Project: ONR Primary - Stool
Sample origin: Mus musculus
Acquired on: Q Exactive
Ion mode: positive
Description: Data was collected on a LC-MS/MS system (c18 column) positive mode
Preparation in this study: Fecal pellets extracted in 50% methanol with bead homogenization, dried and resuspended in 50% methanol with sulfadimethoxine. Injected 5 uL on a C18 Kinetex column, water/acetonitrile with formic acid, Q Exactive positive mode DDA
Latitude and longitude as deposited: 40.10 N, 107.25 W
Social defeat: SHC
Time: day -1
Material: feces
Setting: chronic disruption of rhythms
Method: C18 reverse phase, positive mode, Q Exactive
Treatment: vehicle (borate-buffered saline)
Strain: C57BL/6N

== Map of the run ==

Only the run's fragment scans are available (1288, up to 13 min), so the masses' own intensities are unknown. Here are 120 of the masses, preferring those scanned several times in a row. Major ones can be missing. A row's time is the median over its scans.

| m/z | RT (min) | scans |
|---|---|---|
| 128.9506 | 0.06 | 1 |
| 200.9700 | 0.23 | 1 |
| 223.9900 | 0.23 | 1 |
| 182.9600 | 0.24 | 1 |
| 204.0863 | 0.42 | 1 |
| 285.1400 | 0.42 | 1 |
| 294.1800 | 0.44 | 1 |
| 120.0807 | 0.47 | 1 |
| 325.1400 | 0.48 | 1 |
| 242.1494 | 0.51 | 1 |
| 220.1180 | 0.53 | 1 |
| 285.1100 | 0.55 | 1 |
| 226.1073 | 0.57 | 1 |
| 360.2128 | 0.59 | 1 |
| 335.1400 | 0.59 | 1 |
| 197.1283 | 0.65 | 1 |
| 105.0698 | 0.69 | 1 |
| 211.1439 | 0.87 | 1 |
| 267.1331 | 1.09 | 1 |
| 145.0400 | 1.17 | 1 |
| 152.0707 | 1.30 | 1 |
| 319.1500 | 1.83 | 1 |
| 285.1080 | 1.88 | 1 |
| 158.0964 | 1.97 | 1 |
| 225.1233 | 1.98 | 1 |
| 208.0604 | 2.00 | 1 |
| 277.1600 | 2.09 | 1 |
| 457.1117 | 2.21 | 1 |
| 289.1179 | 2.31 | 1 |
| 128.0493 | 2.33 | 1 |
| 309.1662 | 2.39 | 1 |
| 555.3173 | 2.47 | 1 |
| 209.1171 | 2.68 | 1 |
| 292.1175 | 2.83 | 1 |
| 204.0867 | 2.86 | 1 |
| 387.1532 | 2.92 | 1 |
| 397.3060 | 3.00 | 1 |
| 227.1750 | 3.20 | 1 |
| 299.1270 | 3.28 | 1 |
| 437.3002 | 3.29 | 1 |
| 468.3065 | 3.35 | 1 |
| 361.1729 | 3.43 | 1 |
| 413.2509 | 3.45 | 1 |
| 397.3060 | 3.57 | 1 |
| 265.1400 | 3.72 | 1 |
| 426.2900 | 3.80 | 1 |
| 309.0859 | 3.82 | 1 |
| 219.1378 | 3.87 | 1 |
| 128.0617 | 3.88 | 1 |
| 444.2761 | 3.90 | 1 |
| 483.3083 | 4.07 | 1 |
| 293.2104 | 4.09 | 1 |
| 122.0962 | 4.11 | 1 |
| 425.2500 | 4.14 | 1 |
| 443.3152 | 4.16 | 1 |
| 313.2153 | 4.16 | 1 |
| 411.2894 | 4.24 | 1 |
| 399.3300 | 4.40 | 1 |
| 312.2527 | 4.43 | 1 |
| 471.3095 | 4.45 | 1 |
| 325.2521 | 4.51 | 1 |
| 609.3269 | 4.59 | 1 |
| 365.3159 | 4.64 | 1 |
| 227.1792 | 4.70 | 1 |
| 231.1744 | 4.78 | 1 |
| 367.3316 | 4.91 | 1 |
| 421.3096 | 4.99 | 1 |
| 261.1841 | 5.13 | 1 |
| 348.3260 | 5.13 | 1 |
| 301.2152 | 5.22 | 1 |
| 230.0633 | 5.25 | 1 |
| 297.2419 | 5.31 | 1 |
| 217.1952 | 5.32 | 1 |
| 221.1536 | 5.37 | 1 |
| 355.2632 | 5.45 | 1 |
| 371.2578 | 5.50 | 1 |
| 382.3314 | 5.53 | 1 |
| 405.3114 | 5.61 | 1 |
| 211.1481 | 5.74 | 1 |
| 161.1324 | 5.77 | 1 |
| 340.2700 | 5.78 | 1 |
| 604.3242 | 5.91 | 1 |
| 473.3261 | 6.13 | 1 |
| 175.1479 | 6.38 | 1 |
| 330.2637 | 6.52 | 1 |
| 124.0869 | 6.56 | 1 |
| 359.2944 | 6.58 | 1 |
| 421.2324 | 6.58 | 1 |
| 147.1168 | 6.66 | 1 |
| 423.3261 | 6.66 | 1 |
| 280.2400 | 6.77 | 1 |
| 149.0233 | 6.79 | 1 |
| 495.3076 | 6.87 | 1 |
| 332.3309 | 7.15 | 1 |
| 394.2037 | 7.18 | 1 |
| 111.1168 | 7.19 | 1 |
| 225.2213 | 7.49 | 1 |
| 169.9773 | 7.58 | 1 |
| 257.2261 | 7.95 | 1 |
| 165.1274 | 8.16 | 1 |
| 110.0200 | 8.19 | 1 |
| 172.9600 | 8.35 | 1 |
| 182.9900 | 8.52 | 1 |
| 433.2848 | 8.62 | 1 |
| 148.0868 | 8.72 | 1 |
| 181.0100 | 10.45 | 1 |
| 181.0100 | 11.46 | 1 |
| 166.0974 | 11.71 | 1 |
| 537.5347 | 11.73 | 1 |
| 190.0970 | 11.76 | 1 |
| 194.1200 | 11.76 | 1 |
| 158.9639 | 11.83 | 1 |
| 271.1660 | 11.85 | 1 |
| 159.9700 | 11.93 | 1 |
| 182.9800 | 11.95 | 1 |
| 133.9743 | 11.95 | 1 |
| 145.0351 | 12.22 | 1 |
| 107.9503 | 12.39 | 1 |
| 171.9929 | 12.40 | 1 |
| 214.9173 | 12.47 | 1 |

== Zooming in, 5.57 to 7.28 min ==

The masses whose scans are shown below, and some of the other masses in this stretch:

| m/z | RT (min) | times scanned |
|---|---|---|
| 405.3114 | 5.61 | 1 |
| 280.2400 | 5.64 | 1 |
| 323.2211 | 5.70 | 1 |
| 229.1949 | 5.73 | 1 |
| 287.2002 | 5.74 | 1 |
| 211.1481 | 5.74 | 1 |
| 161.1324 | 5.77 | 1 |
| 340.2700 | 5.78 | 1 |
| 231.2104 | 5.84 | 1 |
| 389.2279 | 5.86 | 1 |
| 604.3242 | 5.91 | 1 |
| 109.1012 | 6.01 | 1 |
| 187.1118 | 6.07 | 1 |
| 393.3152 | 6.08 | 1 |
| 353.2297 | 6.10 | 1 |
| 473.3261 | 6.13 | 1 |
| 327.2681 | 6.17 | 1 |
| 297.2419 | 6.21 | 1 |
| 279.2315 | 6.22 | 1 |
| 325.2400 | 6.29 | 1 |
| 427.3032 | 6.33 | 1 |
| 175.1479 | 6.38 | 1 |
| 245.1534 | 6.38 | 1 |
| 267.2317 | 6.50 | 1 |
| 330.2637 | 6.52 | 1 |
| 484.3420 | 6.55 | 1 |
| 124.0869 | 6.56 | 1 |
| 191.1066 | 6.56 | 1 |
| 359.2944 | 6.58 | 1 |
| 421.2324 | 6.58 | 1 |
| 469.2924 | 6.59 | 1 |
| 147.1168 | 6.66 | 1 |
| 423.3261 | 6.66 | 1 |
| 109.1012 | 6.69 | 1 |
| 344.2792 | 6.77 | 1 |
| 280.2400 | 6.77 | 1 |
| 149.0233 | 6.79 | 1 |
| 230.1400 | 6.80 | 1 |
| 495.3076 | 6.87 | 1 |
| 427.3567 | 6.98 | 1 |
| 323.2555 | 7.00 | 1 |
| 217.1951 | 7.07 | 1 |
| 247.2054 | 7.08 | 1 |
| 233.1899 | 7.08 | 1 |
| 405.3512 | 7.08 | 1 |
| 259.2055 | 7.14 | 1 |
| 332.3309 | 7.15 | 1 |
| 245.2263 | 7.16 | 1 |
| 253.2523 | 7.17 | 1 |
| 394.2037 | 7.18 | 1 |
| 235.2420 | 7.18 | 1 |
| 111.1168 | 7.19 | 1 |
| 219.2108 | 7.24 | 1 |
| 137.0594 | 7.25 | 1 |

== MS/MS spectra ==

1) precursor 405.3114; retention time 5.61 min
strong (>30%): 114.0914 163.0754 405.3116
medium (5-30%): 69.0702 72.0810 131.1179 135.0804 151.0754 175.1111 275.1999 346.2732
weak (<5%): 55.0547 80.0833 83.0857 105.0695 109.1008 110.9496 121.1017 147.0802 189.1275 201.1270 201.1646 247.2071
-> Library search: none. Candidate ion formulas, none certain: C24H41N2O3+ 0.57. The first would be C24H40N2O3 as [M+H]+. Under C24H41N2O3+: assigned ions: 346.2732 C22H36NO2+, 275.1999 C18H27O2+, 201.1646 C15H21+, 201.1270 C14H17O+, 189.1275 C13H17O+, 175.1111 C12H15O+, 163.0754 C10H11O2+, 151.0754 C9H11O2+, 147.0802 C10H11O+, 135.0804 C9H11O+, 131.1179 C6H15N2O+, 121.1017 C9H13+, 114.0914 C6H12NO+, 109.1008 C8H13+, 105.0695 C8H9+, 83.0857 C6H11+, 72.0810 C4H10N+, 69.0702 C5H9+, 55.0547 C4H7+.

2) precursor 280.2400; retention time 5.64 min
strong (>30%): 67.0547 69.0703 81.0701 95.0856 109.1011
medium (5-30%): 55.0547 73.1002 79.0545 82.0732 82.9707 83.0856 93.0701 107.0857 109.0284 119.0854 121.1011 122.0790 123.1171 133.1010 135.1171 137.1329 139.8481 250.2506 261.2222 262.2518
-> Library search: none. Formula: undetermined. Fragments with one fitting formula: 137.1329 C10H17+, 135.1171 C10H15+, 133.1010 C10H13+, 123.1171 C9H15+, 121.1011 C9H13+, 119.0854 C9H11+, 109.1011 C8H13+, 107.0857 C8H11+, 95.0856 C7H11+, 93.0701 C7H9+, 83.0856 C6H11+, 81.0701 C6H9+, 79.0545 C6H7+, 69.0703 C5H9+, 67.0547 C5H7+, 55.0547 C4H7+.

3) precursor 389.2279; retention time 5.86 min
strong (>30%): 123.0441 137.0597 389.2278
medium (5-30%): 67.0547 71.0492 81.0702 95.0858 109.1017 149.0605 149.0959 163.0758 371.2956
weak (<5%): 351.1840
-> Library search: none. Formula: undetermined. Fragments with one fitting formula: 149.0959 C10H13O+, 123.0441 C7H7O2+, 109.1017 C8H13+, 95.0858 C7H11+, 81.0702 C6H9+, 71.0492 C4H7O+, 67.0547 C5H7+.

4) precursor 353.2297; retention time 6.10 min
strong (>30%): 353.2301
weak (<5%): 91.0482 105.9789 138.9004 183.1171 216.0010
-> Ion formula probably C18H34NaO5+. This ion alone may not settle the call.

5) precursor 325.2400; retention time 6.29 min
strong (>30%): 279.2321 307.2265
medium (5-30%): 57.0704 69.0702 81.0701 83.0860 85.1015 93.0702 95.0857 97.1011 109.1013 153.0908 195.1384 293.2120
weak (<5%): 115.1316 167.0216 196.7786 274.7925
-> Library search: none. Formula: undetermined. Fragments with one fitting formula: 109.1013 C8H13+, 97.1011 C7H13+, 95.0857 C7H11+, 93.0702 C7H9+, 85.1015 C6H13+, 83.0860 C6H11+, 81.0701 C6H9+, 69.0702 C5H9+, 57.0704 C4H9+.

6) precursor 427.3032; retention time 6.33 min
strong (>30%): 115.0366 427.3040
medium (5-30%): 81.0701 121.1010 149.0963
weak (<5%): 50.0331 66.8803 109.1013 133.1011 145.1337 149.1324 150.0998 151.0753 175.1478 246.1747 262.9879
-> Ion formula probably C22H44NaO6+. This scan alone may not settle the call.
Annotated peaks:
- 427.3040 C22H44NaO6+ (precursor)
- 175.1478 C13H19+
- 151.0753 C9H11O2+
- 149.1324 C11H17+
- 149.0963 C10H13O+
- 133.1011 C10H13+
- 121.1010 C9H13+
- 115.0366 C3H8NaO3+
- 109.1013 C8H13+
- 81.0701 C6H9+

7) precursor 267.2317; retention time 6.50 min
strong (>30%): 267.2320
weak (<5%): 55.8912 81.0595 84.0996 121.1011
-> Tentatively Hydroprene, CCOC(=O)C=C(C)C=CCC(C)CCCC(C)C (C17H30O2, [M+H]+).

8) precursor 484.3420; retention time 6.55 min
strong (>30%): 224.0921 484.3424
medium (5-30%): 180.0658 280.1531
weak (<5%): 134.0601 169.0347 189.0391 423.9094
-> Ion formula probably C30H46NO4+.
Annotated peaks:
- 484.3424 C30H46NO4+ (precursor)
- 224.0921 C11H14NO4+
- 180.0658 C9H10NO3+
- 134.0601 C8H8NO+

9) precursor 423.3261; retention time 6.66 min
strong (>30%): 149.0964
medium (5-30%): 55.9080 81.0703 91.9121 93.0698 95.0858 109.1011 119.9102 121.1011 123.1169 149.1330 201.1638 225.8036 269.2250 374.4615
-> Composition C29H43O2+; not identified further. This scan alone may not settle the call.
Annotated peaks:
- 201.1638 C15H21+
- 149.1330 C11H17+
- 149.0964 C10H13O+
- 123.1169 C9H15+
- 121.1011 C9H13+
- 109.1011 C8H13+
- 95.0858 C7H11+
- 93.0698 C7H9+
- 81.0703 C6H9+

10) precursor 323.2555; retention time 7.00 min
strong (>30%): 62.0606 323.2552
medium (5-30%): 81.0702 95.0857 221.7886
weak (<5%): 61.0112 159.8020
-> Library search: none. Formula: undetermined. Fragments with one fitting formula: 95.0857 C7H11+, 81.0702 C6H9+, 62.0606 C2H8NO+.

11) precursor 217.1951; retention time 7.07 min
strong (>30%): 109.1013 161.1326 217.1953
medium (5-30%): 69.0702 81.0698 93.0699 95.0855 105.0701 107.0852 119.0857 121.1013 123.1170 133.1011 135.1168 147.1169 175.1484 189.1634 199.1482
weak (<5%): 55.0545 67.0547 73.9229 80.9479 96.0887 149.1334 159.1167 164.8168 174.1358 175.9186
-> Composition C16H25+; not identified further.
Annotated peaks:
- 217.1953 C16H25+ (precursor)
- 189.1634 C14H21+ loss of C2H4
- 175.1484 C13H19+ loss of C3H6
- 161.1326 C12H17+ loss of C4H8
- 159.1167 C12H15+ loss of C4H10
- 149.1334 C11H17+ loss of C5H8
- 147.1169 C11H15+ loss of C5H10
- 135.1168 C10H15+ loss of C6H10
- 133.1011 C10H13+ loss of C6H12
- 123.1170 C9H15+ loss of C7H10
- 121.1013 C9H13+ loss of C7H12
- 119.0857 C9H11+ loss of C7H14
- 109.1013 C8H13+ loss of C8H12
- 107.0852 C8H11+ loss of C8H14
- 105.0701 C8H9+ loss of C8H16
- 95.0855 C7H11+ loss of C9H14
- 93.0699 C7H9+ loss of C9H16
- 81.0698 C6H9+ loss of C10H16
- 69.0702 C5H9+ loss of C11H16
- 67.0547 C5H7+ loss of C11H18

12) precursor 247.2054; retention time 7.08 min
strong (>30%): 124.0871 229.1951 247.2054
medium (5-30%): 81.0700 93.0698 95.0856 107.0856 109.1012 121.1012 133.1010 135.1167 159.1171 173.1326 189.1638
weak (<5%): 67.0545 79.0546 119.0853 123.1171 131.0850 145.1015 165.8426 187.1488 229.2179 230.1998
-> Composition C17H27O+; not identified further.
Annotated peaks:
- 247.2054 C17H27O+ (precursor)
- 229.1951 C17H25+ loss of H2O
- 189.1638 C14H21+ loss of C3H6O
- 187.1488 C14H19+ loss of C3H8O
- 173.1326 C13H17+ loss of C4H10O
- 159.1171 C12H15+ loss of C5H12O
- 135.1167 C10H15+ loss of C7H12O
- 133.1010 C10H13+ loss of C7H14O
- 121.1012 C9H13+ loss of C8H14O
- 119.0853 C9H11+ loss of C8H16O
- 109.1012 C8H13+ loss of C9H14O
- 107.0856 C8H11+ loss of C9H16O
- 95.0856 C7H11+ loss of C10H16O
- 93.0698 C7H9+ loss of C10H18O
- 81.0700 C6H9+ loss of C11H18O
Candidates for C17H26O [M+H]+, with the chance of each:
- 0.13 CC(=O)CC1(C)C2CC3(CC=C2C)C(C)CCC13
- 0.03 CCC=CCC=CCC=CCC=CCCC(C)=O (in silico)
- 0.84 other

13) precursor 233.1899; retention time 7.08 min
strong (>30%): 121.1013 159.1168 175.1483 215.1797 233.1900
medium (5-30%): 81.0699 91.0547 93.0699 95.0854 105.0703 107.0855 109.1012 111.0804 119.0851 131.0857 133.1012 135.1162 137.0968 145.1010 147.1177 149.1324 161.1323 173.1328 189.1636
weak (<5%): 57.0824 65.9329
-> Composition C16H25O+; not identified further.
Annotated peaks:
- 233.1900 C16H25O+ (precursor)
- 215.1797 C16H23+ loss of H2O
- 189.1636 C14H21+ loss of C2H4O
- 175.1483 C13H19+ loss of C3H6O
- 173.1328 C13H17+ loss of C3H8O
- 161.1323 C12H17+ loss of C4H8O
- 159.1168 C12H15+ loss of C4H10O
- 149.1324 C11H17+ loss of C5H8O
- 147.1177 C11H15+ loss of C5H10O
- 145.1010 C11H13+ loss of C5H12O
- 137.0968 C9H13O+ loss of C7H12
- 135.1162 C10H15+ loss of C6H10O
- 133.1012 C10H13+ loss of C6H12O
- 131.0857 C10H11+ loss of C6H14O
- 121.1013 C9H13+ loss of C7H12O
- 119.0851 C9H11+ loss of C7H14O
- 111.0804 C7H11O+ loss of C9H14
- 109.1012 C8H13+ loss of C8H12O
- 107.0855 C8H11+ loss of C8H14O
- 105.0703 C8H9+ loss of C8H16O
- 95.0854 C7H11+ loss of C9H14O
- 93.0699 C7H9+ loss of C9H16O
- 91.0547 C7H7+ loss of C9H18O
- 81.0699 C6H9+ loss of C10H16O

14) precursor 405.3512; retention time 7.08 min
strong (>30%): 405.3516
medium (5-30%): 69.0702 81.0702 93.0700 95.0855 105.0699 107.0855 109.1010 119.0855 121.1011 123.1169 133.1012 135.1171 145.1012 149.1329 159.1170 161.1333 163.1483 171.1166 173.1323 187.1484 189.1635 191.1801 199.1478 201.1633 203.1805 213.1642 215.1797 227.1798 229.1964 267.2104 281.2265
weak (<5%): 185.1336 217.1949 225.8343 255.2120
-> Composition C30H45+; not identified further.
Annotated peaks:
- 405.3516 C30H45+ (precursor)
- 281.2265 C21H29+ loss of C9H16
- 267.2104 C20H27+ loss of C10H18
- 227.1798 C17H23+ loss of C13H22
- 217.1949 C16H25+ loss of C14H20
- 215.1797 C16H23+ loss of C14H22
- 213.1642 C16H21+ loss of C14H24
- 203.1805 C15H23+
- 201.1633 C15H21+
- 199.1478 C15H19+
- 191.1801 C14H23+
- 189.1635 C14H21+
- 187.1484 C14H19+
- 173.1323 C13H17+
- 171.1166 C13H15+
- 163.1483 C12H19+
- 161.1333 C12H17+
- 159.1170 C12H15+
- 149.1329 C11H17+
- 145.1012 C11H13+
- 135.1171 C10H15+
- 133.1012 C10H13+
- 123.1169 C9H15+
- 121.1011 C9H13+
- 119.0855 C9H11+
- 109.1010 C8H13+
- 107.0855 C8H11+
- 105.0699 C8H9+
- 95.0855 C7H11+
- 93.0700 C7H9+
- 81.0702 C6H9+
- 69.0702 C5H9+

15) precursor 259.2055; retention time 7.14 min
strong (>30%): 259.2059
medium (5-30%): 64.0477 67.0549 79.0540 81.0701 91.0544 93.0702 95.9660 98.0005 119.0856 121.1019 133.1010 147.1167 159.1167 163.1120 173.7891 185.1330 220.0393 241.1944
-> Composition C18H27O+; not identified further.
Annotated peaks:
- 259.2059 C18H27O+ (precursor)
- 241.1944 C18H25+ loss of H2O
- 185.1330 C14H17+ loss of C4H10O
- 163.1120 C11H15O+ loss of C7H12
- 159.1167 C12H15+ loss of C6H12O
- 147.1167 C11H15+ loss of C7H12O
- 133.1010 C10H13+ loss of C8H14O
- 121.1019 C9H13+ loss of C9H14O
- 119.0856 C9H11+ loss of C9H16O
- 93.0702 C7H9+ loss of C11H18O
- 91.0544 C7H7+ loss of C11H20O
- 81.0701 C6H9+ loss of C12H18O
- 79.0540 C6H7+ loss of C12H20O
- 67.0549 C5H7+ loss of C13H20O

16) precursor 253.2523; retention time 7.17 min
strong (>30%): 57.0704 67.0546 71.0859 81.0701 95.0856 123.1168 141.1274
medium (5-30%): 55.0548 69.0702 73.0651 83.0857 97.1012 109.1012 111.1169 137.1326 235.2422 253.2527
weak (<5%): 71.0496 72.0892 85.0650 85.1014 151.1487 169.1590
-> Composition C17H33O+; not identified further.
Annotated peaks:
- 253.2527 C17H33O+ (precursor)
- 235.2422 C17H31+ loss of H2O
- 169.1590 C11H21O+ loss of C6H12
- 141.1274 C9H17O+ loss of C8H16
- 137.1326 C10H17+ loss of C7H16O
- 123.1168 C9H15+ loss of C8H18O
- 111.1169 C8H15+ loss of C9H18O
- 109.1012 C8H13+ loss of C9H20O
- 97.1012 C7H13+ loss of C10H20O
- 95.0856 C7H11+ loss of C10H22O
- 83.0857 C6H11+ loss of C11H22O
- 81.0701 C6H9+ loss of C11H24O
- 73.0651 C4H9O+ loss of C13H24
- 71.0859 C5H11+ loss of C12H22O
- 69.0702 C5H9+ loss of C12H24O
- 67.0546 C5H7+ loss of C12H26O
- 57.0704 C4H9+ loss of C13H24O
- 55.0548 C4H7+ loss of C13H26O

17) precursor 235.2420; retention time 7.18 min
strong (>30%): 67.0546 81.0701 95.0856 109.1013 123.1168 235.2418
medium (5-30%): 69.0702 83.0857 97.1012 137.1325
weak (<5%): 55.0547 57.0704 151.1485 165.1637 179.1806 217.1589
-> Composition C17H31+; not identified further.
Annotated peaks:
- 235.2418 C17H31+ (precursor)
- 137.1325 C10H17+ loss of C7H14
- 123.1168 C9H15+ loss of C8H16
- 109.1013 C8H13+ loss of C9H18
- 97.1012 C7H13+ loss of C10H18
- 95.0856 C7H11+ loss of C10H20
- 83.0857 C6H11+ loss of C11H20
- 81.0701 C6H9+ loss of C11H22
- 69.0702 C5H9+ loss of C12H22
- 67.0546 C5H7+ loss of C12H24
Candidates, with the chance of each:
- 0.08 heptadeca-8,10-dien-7-ol, CCCCCCC=CC=CC(O)CCCCCC as [M+H-H2O]+
- 0.08 heptadeca-9,11-dien-8-ol, CCCCCC=CC=CC(O)CCCCCCC as [M+H-H2O]+
- 0.08 heptadeca-7,9-dien-6-ol, CCCCCCCC=CC=CC(O)CCCCC as [M+H-H2O]+
- 0.08 3Z,6Z,9Z-Heptadecatriene, CCC=CCC=CCC=CCCCCCCC as [M+H]+
- 0.68 other

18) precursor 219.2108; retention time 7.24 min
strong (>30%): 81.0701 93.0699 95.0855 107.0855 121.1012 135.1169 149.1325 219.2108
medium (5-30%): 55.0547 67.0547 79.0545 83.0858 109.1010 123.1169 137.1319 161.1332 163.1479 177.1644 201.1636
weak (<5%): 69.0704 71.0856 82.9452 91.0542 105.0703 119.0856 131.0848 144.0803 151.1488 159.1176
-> Composition C16H27+; not identified further.
Annotated peaks:
- 219.2108 C16H27+ (precursor)
- 177.1644 C13H21+ loss of C3H6
- 163.1479 C12H19+ loss of C4H8
- 161.1332 C12H17+ loss of C4H10
- 151.1488 C11H19+ loss of C5H8
- 149.1325 C11H17+ loss of C5H10
- 137.1319 C10H17+ loss of C6H10
- 135.1169 C10H15+ loss of C6H12
- 123.1169 C9H15+ loss of C7H12
- 121.1012 C9H13+ loss of C7H14
- 119.0856 C9H11+ loss of C7H16
- 109.1010 C8H13+ loss of C8H14
- 107.0855 C8H11+ loss of C8H16
- 105.0703 C8H9+ loss of C8H18
- 95.0855 C7H11+ loss of C9H16
- 93.0699 C7H9+ loss of C9H18
- 91.0542 C7H7+ loss of C9H20
- 83.0858 C6H11+ loss of C10H16
- 81.0701 C6H9+ loss of C10H18
- 79.0545 C6H7+ loss of C10H20
- 71.0856 C5H11+ loss of C11H16
- 69.0704 C5H9+ loss of C11H18
- 67.0547 C5H7+ loss of C11H20
- 55.0547 C4H7+ loss of C12H20

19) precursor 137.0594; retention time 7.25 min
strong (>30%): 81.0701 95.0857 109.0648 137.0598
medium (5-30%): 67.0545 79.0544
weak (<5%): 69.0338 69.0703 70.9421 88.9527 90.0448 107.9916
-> Composition C8H9O2+; not identified further.
Annotated peaks:
- 137.0598 C8H9O2+ (precursor)
- 109.0648 C7H9O+ loss of CO
- 81.0701 C6H9+ loss of C2O2
- 79.0544 C6H7+ loss of C2H2O2
- 69.0338 C4H5O+ loss of C4H4O
- 67.0545 C5H7+ loss of C3H2O2

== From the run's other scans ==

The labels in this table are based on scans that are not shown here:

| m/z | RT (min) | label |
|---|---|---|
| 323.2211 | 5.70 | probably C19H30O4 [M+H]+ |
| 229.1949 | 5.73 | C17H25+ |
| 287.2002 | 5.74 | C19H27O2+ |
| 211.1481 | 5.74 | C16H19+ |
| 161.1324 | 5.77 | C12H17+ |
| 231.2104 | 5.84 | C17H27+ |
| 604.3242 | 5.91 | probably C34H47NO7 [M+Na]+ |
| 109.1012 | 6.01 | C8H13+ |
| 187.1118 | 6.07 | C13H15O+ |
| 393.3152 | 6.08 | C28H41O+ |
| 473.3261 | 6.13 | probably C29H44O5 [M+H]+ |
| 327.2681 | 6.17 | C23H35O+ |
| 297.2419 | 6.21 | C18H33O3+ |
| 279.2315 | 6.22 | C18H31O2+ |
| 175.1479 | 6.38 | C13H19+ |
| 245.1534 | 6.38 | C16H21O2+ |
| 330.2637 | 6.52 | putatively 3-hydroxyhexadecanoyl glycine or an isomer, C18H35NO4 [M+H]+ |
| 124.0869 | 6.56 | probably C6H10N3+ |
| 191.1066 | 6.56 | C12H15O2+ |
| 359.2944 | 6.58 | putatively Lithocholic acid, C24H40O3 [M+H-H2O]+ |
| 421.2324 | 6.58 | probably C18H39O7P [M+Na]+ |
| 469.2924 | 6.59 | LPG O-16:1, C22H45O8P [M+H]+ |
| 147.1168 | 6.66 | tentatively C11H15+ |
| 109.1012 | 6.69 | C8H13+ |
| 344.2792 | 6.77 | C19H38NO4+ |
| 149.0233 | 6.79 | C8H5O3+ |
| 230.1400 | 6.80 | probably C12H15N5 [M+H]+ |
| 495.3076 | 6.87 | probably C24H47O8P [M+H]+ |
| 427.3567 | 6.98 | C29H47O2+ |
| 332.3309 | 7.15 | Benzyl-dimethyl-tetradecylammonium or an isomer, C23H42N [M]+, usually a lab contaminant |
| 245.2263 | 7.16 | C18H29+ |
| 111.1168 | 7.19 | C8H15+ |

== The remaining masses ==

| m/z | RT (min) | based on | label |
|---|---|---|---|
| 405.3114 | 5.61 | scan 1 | unlabelled |
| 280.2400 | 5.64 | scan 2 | unlabelled |
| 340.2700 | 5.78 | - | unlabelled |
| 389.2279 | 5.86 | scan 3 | unlabelled |
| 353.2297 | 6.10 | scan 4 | tentatively C18H34NaO5+ |
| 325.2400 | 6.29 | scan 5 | unlabelled |
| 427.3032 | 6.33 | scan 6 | tentatively C22H44NaO6+ |
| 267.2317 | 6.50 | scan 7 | tentatively Hydroprene, C17H30O2 [M+H]+ |
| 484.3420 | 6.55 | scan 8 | tentatively C30H46NO4+ |
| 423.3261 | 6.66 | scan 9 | probably C29H43O2+ |
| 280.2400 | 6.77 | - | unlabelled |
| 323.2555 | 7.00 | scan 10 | unlabelled |
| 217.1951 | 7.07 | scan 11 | C16H25+ |
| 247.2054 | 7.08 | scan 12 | C17H27O+ |
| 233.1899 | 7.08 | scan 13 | C16H25O+ |
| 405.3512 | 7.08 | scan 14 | C30H45+ |
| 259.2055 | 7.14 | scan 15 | C18H27O+ |
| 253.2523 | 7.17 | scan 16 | C17H33O+ |
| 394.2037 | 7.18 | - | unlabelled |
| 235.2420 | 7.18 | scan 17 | C17H31+ |
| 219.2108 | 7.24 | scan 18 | C16H27+ |
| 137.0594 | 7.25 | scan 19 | C8H9O2+ |